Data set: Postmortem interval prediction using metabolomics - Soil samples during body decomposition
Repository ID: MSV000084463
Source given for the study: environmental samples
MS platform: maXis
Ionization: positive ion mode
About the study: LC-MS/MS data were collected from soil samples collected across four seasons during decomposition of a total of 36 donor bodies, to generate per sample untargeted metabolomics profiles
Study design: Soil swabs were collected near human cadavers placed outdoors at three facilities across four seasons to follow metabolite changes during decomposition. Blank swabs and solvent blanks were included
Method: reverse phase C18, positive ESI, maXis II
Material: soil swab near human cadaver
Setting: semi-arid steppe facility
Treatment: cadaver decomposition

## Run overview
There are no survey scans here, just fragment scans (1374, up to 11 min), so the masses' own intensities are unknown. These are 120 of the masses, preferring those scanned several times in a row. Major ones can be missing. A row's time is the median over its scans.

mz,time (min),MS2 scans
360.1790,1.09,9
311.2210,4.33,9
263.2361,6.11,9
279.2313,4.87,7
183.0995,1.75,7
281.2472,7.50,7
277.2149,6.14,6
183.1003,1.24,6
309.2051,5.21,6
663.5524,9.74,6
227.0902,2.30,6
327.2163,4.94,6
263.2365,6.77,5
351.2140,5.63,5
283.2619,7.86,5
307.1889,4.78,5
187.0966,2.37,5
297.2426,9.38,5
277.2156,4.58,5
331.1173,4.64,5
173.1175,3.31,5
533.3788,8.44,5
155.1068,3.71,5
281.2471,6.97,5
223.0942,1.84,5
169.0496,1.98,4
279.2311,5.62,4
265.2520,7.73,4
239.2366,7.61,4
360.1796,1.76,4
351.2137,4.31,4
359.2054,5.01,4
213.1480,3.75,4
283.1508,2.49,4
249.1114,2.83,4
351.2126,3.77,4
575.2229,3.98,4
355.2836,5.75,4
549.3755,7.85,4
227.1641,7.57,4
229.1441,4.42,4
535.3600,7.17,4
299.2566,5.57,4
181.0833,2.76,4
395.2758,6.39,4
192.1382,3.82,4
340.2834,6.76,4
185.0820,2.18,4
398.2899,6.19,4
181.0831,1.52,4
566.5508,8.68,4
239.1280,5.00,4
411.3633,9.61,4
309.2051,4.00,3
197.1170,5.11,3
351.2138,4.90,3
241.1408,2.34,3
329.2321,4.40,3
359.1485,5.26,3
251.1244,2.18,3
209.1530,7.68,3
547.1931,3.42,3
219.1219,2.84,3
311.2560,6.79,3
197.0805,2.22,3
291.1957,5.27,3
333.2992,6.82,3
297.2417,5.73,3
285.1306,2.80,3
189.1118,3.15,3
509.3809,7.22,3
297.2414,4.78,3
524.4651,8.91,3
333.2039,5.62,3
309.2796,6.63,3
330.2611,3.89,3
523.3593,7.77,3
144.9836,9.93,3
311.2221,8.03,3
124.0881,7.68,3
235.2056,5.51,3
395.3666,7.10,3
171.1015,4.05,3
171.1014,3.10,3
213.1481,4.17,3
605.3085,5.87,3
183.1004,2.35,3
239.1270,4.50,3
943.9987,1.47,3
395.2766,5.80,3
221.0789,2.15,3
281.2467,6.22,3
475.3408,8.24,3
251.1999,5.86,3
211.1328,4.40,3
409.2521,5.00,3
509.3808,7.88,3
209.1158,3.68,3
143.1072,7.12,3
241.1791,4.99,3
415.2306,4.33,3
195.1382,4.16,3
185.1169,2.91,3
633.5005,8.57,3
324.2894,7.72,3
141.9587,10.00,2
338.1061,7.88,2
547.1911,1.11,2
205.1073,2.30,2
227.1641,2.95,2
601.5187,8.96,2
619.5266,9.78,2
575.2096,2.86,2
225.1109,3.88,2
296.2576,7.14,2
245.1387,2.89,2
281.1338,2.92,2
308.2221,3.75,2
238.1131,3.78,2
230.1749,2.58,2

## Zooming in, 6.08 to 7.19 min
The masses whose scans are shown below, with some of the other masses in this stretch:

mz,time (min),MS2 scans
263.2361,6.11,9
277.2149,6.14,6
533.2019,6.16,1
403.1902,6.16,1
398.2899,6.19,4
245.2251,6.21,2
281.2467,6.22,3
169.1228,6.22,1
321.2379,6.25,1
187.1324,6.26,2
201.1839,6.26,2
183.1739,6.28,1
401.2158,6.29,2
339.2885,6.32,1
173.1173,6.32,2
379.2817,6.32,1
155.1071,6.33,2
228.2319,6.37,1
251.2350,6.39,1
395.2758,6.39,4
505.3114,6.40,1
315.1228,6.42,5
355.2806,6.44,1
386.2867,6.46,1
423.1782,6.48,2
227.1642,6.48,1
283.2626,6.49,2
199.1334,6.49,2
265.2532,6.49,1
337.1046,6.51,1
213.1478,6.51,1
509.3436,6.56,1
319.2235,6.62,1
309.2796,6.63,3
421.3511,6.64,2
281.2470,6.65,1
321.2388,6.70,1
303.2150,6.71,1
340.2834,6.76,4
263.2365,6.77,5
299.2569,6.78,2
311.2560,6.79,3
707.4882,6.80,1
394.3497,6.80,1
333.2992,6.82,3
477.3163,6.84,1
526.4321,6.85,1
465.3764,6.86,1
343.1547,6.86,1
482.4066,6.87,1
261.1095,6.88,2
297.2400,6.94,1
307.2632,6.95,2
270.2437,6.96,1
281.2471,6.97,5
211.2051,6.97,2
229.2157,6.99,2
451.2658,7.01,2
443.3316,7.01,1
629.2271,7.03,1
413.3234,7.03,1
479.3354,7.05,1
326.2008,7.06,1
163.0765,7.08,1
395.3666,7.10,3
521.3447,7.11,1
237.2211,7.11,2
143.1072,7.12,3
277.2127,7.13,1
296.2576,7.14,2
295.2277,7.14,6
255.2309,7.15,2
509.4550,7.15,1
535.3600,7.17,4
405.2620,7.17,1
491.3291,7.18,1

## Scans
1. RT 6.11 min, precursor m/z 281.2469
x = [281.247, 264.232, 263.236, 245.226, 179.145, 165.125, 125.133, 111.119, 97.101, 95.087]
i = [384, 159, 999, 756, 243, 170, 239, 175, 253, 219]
Composition C18H33O2+; not identified further. Class: Fatty Acyls.
Peak formulas, by exact mass: 95.087 = C7H11+ | 97.101 = C7H13+ | 111.119 = C8H15+ | 125.133 = C9H17+ | 179.145 = C12H19O+ | 245.226 = C18H29+ | 263.236 = C18H31O+ | 281.247 = C18H33O2+ (precursor)

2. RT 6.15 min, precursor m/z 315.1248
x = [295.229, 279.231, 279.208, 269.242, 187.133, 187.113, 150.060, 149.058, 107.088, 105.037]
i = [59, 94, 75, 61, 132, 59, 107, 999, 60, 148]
Tentatively Diethylene glycol dibenzoate, O=C(OCCOCCOC(=O)c1ccccc1)c1ccccc1 or a related isomer (C18H18O5, [M+H]+).
Peak formulas, by exact mass: 149.058 = C9H9O2+ | 187.113 = C13H15O+
Ranked candidates for C18H18O5 [M+H]+: Diethylene glycol dibenzoate, O=C(OCCOCCOC(=O)c1ccccc1)c1ccccc1, p=0.43 | other, p=0.57

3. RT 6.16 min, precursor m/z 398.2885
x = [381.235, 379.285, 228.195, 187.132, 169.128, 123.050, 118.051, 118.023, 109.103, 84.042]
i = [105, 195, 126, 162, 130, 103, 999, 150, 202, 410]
Tentative composition C22H40NO5+.
Peak formulas, by exact mass: 109.103 = C8H13+ | 118.051 = C4H8NO3+ | 187.132 = C10H19O3+ | 228.195 = C13H26NO2+

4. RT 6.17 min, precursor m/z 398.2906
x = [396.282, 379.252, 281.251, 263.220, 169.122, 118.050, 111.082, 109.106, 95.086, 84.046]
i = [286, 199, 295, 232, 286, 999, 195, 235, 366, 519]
Tentative composition C22H40NO5+.
Peak formulas, by exact mass: 84.046 = C4H6NO+ | 95.086 = C7H11+ | 111.082 = C7H11O+ | 118.050 = C4H8NO3+ | 169.122 = C10H17O2+ | 263.220 = C14H31O4+ | 281.251 = C18H33O2+

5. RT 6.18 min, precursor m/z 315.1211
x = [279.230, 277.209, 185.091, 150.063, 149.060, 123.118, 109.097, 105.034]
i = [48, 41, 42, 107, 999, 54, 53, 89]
Tentative composition C18H19O5+.
Peak formulas, by exact mass: 105.034 = C7H5O+ | 149.060 = C9H9O2+
Ranked candidates for C18H18O5 [M+H]+: Diethylene glycol dibenzoate, O=C(OCCOCCOC(=O)c1ccccc1)c1ccccc1, p=0.43 | other, p=0.57

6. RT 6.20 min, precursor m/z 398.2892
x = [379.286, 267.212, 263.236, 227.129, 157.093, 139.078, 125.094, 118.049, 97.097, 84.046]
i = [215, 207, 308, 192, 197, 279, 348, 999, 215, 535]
Low-mass fragments fit 118.049 C4H8NO3+, 84.046 C4H6NO+. Often a marker: 84.046 (glutamate or glutamine fragment); isomers are possible.

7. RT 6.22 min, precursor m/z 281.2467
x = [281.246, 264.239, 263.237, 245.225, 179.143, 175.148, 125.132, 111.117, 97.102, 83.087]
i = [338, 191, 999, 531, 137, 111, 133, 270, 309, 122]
Ion C18H33O2+, likely [M+H]+ of C18H32O2; structure open.
Peak formulas, by exact mass: 83.087 = C6H11+ | 97.102 = C7H13+ | 111.117 = C8H15+ | 125.132 = C9H17+ | 179.143 = C12H19O+ | 245.225 = C18H29+ | 263.237 = C18H31O+ | 281.246 = C18H33O2+ (precursor)

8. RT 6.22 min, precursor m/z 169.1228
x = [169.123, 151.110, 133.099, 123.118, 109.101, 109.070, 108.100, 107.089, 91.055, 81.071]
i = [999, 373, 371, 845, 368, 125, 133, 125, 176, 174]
Composition C10H17O2+; not identified further.
Peak formulas, by exact mass: 81.071 = C6H9+ | 91.055 = C7H7+ | 109.101 = C8H13+ | 123.118 = C9H15+ | 151.110 = C10H15O+ | 169.123 = C10H17O2+ (precursor)

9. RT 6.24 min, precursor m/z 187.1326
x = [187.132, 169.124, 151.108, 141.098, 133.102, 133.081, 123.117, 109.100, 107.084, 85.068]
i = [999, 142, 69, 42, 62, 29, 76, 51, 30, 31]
Ion C10H19O3+, likely [M+H]+ of C10H18O3; structure open.
Peak formulas, by exact mass: 107.084 = C8H11+ | 109.100 = C8H13+ | 123.117 = C9H15+ | 133.102 = C10H13+ | 169.124 = C10H17O2+ | 187.132 = C10H19O3+ (precursor)
Ranked candidates for C10H18O3 [M+H]+: 5-hydroxy-4-methyl-6-(2-methylpropyl)oxan-2-one, CC(C)CC1OC(=O)CC(C)C1O, p=0.04 | 4-hydroxy-6-(3-methylbutyl)oxan-2-one, CC(C)CCC1CC(O)CC(=O)O1, p=0.04 | 6-oxo capric acid, CCCCC(=O)CCCCC(=O)O, p=0.04 | other, p=0.88

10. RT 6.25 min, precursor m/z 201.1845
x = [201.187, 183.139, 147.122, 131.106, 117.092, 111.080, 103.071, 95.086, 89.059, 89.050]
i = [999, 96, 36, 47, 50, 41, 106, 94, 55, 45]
Tentative composition C12H25O2+.

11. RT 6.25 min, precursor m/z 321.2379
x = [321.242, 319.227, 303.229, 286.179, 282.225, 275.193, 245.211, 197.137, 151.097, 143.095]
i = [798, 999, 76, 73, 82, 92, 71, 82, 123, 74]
Composition C20H33O3+; not identified further. Possibly formed in the source.

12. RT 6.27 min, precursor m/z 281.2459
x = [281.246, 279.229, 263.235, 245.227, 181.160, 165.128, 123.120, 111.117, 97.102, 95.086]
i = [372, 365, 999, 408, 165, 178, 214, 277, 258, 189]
Composition C18H33O2+; not identified further. Class: Fatty Acyls.
Peak formulas, by exact mass: 95.086 = C7H11+ | 97.102 = C7H13+ | 111.117 = C8H15+ | 165.128 = C11H17O+ | 181.160 = C12H21O+ | 245.227 = C18H29+ | 263.235 = C18H31O+ | 281.246 = C18H33O2+ (precursor)

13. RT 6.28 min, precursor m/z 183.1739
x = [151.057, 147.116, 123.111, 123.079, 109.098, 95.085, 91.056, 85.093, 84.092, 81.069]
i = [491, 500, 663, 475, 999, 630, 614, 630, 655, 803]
Tentative composition C12H23O+. This scan alone may not settle the call. Some main peaks are unassigned, so the spectrum may be mixed.

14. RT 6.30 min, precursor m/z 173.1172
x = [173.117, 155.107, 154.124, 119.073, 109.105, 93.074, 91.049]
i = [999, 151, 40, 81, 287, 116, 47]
Ion C9H17O3+, likely [M+H]+ of C9H16O3; structure open.

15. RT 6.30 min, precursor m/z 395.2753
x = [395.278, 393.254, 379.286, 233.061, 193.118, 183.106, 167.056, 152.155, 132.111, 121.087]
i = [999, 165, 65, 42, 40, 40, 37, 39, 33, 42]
Tentative composition C21H40NaO5+. Another ion of the same compound would help confirm this.

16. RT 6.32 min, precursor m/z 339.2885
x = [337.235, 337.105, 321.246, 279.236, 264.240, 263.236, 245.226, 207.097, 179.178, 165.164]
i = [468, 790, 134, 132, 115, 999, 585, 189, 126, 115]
Probably FA 18:2 ester of propylene glycol, C21H38O3, as [M+H]+.
Peak formulas, by exact mass: 165.164 = C12H21+ | 179.178 = C13H23+ | 245.226 = C18H29+ | 263.236 = C18H31O+

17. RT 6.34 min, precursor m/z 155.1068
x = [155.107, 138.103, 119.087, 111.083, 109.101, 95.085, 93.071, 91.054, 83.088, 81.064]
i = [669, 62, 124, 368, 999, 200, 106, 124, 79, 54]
Ion C9H15O2+, likely [M+H]+ of C9H14O2; structure open.
Peak formulas, by exact mass: 91.054 = C7H7+ | 93.071 = C7H9+ | 95.085 = C7H11+ | 109.101 = C8H13+ | 119.087 = C9H11+ | 155.107 = C9H15O2+ (precursor)
Ranked candidates for C9H14O2 [M+H]+: Octahydrocoumarin, trans-(-)-, O=C1CCC2CCCCC2O1, p=0.29 | 5-methyl-3a,4,5,6,7,7a-hexahydro-3H-1-benzofuran-2-one, CC1CCC2OC(=O)CC2C1, p=0.08 | other, p=0.63

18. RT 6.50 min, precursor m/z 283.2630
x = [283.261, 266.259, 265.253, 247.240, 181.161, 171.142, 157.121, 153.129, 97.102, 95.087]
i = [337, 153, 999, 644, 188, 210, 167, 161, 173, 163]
Composition C18H35O2+; not identified further.
Peak formulas, by exact mass: 95.087 = C7H11+ | 97.102 = C7H13+ | 153.129 = C10H17O+ | 157.121 = C9H17O2+ | 247.240 = C18H31+ | 265.253 = C18H33O+ | 283.261 = C18H35O2+ (precursor)

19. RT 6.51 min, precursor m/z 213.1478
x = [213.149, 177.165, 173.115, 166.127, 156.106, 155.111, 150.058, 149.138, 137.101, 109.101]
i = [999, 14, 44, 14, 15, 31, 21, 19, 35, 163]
Tentative composition C12H21O3+.
Peak formulas, by exact mass: 109.101 = C8H13+ | 173.115 = C9H17O3+ | 213.149 = C12H21O3+ (precursor)

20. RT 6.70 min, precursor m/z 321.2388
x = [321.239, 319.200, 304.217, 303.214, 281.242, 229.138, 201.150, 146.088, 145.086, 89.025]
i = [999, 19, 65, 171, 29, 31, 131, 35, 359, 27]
Composition C18H34NaO3+; not identified further. Another ion of the same compound would help confirm this.
Peak formulas, by exact mass: 89.025 = C3H5O3+ | 145.086 = C7H13O3+ | 201.150 = C11H21O3+ | 321.239 = C18H34NaO3+ (precursor)

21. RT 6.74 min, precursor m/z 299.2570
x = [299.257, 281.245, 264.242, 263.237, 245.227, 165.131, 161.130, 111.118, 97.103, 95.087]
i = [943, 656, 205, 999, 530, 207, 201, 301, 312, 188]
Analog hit: FA 18:2 | [M+H]+ | delta +18.0106 | +H2O. That gives C18H35O3+. Treat the relationship as a lead only.
Peak formulas, by exact mass: 95.087 = C7H11+ | 97.103 = C7H13+ | 111.118 = C8H15+ | 245.227 = C18H29+ | 263.237 = C18H31O+ | 281.245 = C18H33O2+ | 299.257 = C18H35O3+ (precursor)

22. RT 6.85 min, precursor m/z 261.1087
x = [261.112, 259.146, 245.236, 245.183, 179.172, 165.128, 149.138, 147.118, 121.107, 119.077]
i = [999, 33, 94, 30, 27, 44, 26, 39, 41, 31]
Composition C13H18NaO4+; not identified further. Another ion of the same compound would help confirm this.

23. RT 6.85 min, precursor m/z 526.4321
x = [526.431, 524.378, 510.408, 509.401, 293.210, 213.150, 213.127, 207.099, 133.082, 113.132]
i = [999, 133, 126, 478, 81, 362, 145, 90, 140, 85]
Tentative composition C27H60NO8+. This scan alone may not settle the call.

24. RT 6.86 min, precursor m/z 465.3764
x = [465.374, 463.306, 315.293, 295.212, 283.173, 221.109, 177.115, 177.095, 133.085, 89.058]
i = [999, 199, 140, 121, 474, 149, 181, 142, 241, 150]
Tentative composition C25H53O7+.

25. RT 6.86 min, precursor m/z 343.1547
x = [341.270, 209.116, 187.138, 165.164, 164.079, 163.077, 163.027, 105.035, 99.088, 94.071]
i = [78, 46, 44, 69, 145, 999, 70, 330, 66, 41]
[M+H]+ of C20H22O5; best candidate, uncertain: Di(propylene glycol) dibenzoate, CC(COCC(C)OC(=O)c1ccccc1)OC(=O)c1ccccc1. Some main peaks are unassigned, so the spectrum may be mixed.

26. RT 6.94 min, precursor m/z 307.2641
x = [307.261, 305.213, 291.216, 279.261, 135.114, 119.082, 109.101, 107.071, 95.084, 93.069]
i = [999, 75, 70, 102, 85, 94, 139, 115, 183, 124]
Tentative composition C20H35O2+.

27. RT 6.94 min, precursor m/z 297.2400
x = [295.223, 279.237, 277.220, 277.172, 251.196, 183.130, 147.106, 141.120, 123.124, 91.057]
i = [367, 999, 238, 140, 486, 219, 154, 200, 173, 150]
Tentative composition C18H33O3+. This scan alone may not settle the call. Some main peaks are unassigned, so the spectrum may be mixed.

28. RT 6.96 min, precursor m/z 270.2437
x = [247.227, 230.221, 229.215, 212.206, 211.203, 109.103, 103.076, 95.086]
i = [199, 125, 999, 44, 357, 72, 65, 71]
Tentative composition C16H32NO2+.
Peak formulas, by exact mass: 95.086 = C7H11+ | 103.076 = C5H11O2+ | 211.203 = C14H27O+ | 229.215 = C14H29O2+

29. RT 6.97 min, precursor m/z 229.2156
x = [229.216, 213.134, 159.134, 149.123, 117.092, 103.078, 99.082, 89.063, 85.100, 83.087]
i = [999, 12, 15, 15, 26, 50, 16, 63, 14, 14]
Tentative composition C14H29O2+.

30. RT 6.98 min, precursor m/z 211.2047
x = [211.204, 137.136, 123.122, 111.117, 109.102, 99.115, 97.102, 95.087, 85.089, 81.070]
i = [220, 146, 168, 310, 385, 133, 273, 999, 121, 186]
Ion C14H27O+, likely [M+H]+ of C14H26O; structure open.
Peak formulas, by exact mass: 81.070 = C6H9+ | 95.087 = C7H11+ | 97.102 = C7H13+ | 99.115 = C7H15+ | 109.102 = C8H13+ | 111.117 = C8H15+ | 211.204 = C14H27O+ (precursor)

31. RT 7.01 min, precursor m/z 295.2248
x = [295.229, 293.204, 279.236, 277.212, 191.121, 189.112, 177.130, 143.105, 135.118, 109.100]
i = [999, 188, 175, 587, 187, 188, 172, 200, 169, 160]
Tentative composition C18H31O3+.

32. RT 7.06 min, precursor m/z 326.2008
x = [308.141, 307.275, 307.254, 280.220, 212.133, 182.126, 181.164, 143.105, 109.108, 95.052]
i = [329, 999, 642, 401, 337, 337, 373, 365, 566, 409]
No confident match or formula.

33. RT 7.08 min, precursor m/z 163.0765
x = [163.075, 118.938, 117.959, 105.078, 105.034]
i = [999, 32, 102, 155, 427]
Composition C10H11O2+; not identified further. This scan alone may not settle the call.
Peak formulas, by exact mass: 105.034 = C7H5O+ | 163.075 = C10H11O2+ (precursor)
Ranked candidates for C10H10O2 [M+H]+: Benzoylacetone, CC(=O)CC(=O)c1ccccc1, p=0.33 | Allyl benzoate, C=CCOC(=O)c1ccccc1, p=0.14 | other, p=0.53

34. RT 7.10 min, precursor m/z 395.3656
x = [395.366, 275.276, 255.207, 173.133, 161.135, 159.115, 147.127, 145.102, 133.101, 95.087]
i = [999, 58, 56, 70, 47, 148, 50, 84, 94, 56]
Tentative composition C29H47+. This scan alone may not settle the call.

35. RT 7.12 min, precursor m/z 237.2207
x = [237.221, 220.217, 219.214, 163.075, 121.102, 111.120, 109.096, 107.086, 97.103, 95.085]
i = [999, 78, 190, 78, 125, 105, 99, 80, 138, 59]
Composition C16H29O+; not identified further.

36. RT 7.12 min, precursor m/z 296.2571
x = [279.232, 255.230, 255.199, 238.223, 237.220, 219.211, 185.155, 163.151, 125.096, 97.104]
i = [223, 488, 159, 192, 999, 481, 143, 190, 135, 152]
Tentative composition C18H34NO2+. This scan alone may not settle the call.
Peak formulas, by exact mass: 125.096 = C8H13O+ | 185.155 = C11H21O2+ | 219.211 = C16H27+ | 237.220 = C16H29O+ | 255.230 = C16H31O2+ | 279.232 = C18H31O2+

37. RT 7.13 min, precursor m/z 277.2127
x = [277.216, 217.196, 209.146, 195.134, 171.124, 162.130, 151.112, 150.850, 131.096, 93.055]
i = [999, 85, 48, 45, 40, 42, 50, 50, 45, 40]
Tentative composition C18H29O2+. This scan alone may not settle the call.

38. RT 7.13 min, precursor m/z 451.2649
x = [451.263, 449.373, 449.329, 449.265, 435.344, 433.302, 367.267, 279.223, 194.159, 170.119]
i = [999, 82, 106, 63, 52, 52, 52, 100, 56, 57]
Tentative composition C23H40NaO7+. Another ion of the same compound would help confirm this.

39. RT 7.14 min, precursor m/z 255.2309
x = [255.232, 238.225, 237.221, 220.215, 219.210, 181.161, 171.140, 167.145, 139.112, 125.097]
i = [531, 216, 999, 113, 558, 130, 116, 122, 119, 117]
Composition C16H31O2+; not identified further.
Peak formulas, by exact mass: 125.097 = C8H13O+ | 139.112 = C9H15O+ | 167.145 = C11H19O+ | 219.210 = C16H27+ | 237.221 = C16H29O+ | 255.232 = C16H31O2+ (precursor)

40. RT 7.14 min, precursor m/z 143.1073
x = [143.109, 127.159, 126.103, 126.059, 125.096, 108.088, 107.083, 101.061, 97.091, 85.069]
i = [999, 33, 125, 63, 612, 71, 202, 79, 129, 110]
Neutral losses: H2O to 125.096, C3H6 to 101.061. Low-mass fragments fit 101.061 C5H9O2+.

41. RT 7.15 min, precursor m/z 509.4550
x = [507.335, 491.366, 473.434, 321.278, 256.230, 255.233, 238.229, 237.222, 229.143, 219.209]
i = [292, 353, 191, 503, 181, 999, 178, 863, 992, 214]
Composition C32H61O4+; not identified further.
Peak formulas, by exact mass: 219.209 = C16H27+ | 229.143 = C12H21O4+ | 237.222 = C16H29O+ | 255.233 = C16H31O2+ | 321.278 = C21H37O2+ | 473.434 = C32H57O2+

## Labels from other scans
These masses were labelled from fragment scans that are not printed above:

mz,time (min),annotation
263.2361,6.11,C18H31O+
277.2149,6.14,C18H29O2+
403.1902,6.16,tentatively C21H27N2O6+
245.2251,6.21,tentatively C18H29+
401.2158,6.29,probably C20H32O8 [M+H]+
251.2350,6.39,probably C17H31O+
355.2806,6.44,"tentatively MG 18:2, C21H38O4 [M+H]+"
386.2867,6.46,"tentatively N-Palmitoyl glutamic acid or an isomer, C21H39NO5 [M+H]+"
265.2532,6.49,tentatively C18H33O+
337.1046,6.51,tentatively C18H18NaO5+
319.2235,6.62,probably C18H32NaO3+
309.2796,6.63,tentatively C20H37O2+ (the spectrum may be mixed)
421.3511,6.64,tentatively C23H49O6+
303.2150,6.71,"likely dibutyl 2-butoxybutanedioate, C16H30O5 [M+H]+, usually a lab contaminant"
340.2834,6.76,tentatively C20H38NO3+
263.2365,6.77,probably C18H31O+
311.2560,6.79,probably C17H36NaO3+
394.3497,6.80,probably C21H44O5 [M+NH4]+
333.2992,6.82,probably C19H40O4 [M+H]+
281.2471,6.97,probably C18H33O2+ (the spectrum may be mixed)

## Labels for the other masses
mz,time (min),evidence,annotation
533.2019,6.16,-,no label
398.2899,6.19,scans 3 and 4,tentatively C22H40NO5+
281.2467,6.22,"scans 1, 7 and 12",probably C18H32O2 [M+H]+
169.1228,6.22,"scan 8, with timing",probably [M+H-H2O]+ of the molecule that gives 187.1324 (C10H18O3)
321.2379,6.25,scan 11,probably C20H33O3+
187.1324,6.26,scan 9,probably C10H18O3 [M+H]+
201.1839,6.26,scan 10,tentatively C12H25O2+
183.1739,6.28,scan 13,tentatively C12H23O+ (the spectrum may be mixed)
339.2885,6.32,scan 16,"likely FA 18:2 ester of propylene glycol, C21H38O3 [M+H]+"
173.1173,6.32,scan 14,probably C9H16O3 [M+H]+
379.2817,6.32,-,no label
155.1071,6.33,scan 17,probably C9H14O2 [M+H]+
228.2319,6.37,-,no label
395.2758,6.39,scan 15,tentatively C21H40NaO5+
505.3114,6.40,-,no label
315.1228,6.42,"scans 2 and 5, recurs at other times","tentatively Diethylene glycol dibenzoate or an isomer, C18H18O5 [M+H]+, usually a lab contaminant (perhaps background, or a peak's tail)"
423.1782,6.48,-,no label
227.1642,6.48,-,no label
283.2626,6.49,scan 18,C18H35O2+
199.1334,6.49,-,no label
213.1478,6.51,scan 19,tentatively C12H21O3+
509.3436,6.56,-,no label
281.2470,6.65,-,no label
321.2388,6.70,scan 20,probably C18H34NaO3+
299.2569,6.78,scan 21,C18H35O3+
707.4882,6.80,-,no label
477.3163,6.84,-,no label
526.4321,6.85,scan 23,tentatively C27H60NO8+
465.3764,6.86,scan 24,tentatively C25H53O7+
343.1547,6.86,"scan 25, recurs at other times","tentatively Di(propylene glycol) dibenzoate, C20H22O5 [M+H]+ (the spectrum may be mixed), usually a lab contaminant (perhaps background, or a peak's tail)"
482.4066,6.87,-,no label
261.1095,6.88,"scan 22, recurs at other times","probably C13H18NaO4+ (perhaps background, or a peak's tail)"
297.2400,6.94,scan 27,tentatively C18H33O3+ (the spectrum may be mixed)
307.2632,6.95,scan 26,tentatively C20H35O2+
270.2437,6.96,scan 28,tentatively C16H32NO2+
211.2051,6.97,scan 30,probably C14H26O [M+H]+
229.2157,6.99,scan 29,tentatively C14H29O2+
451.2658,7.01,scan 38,tentatively C23H40NaO7+
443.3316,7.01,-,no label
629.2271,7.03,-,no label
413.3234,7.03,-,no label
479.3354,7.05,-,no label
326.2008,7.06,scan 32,no label
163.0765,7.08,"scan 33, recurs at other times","probably C10H11O2+ (perhaps background, or a peak's tail)"
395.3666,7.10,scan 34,tentatively C29H47+
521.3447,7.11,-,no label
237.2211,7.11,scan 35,probably C16H29O+
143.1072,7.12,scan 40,no label
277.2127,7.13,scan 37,tentatively C18H29O2+
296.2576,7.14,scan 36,tentatively C18H34NO2+
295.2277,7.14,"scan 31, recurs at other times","tentatively C18H31O3+ (perhaps background, or a peak's tail)"
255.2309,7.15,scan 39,C16H31O2+
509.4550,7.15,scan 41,C32H61O4+
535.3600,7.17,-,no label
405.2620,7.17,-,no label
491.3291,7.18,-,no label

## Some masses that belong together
- At 6.26 min, 2 masses probably come from one molecule, C10H18O3: 187.1324 [M+H]+ and 169.1228 [M+H-H2O]+.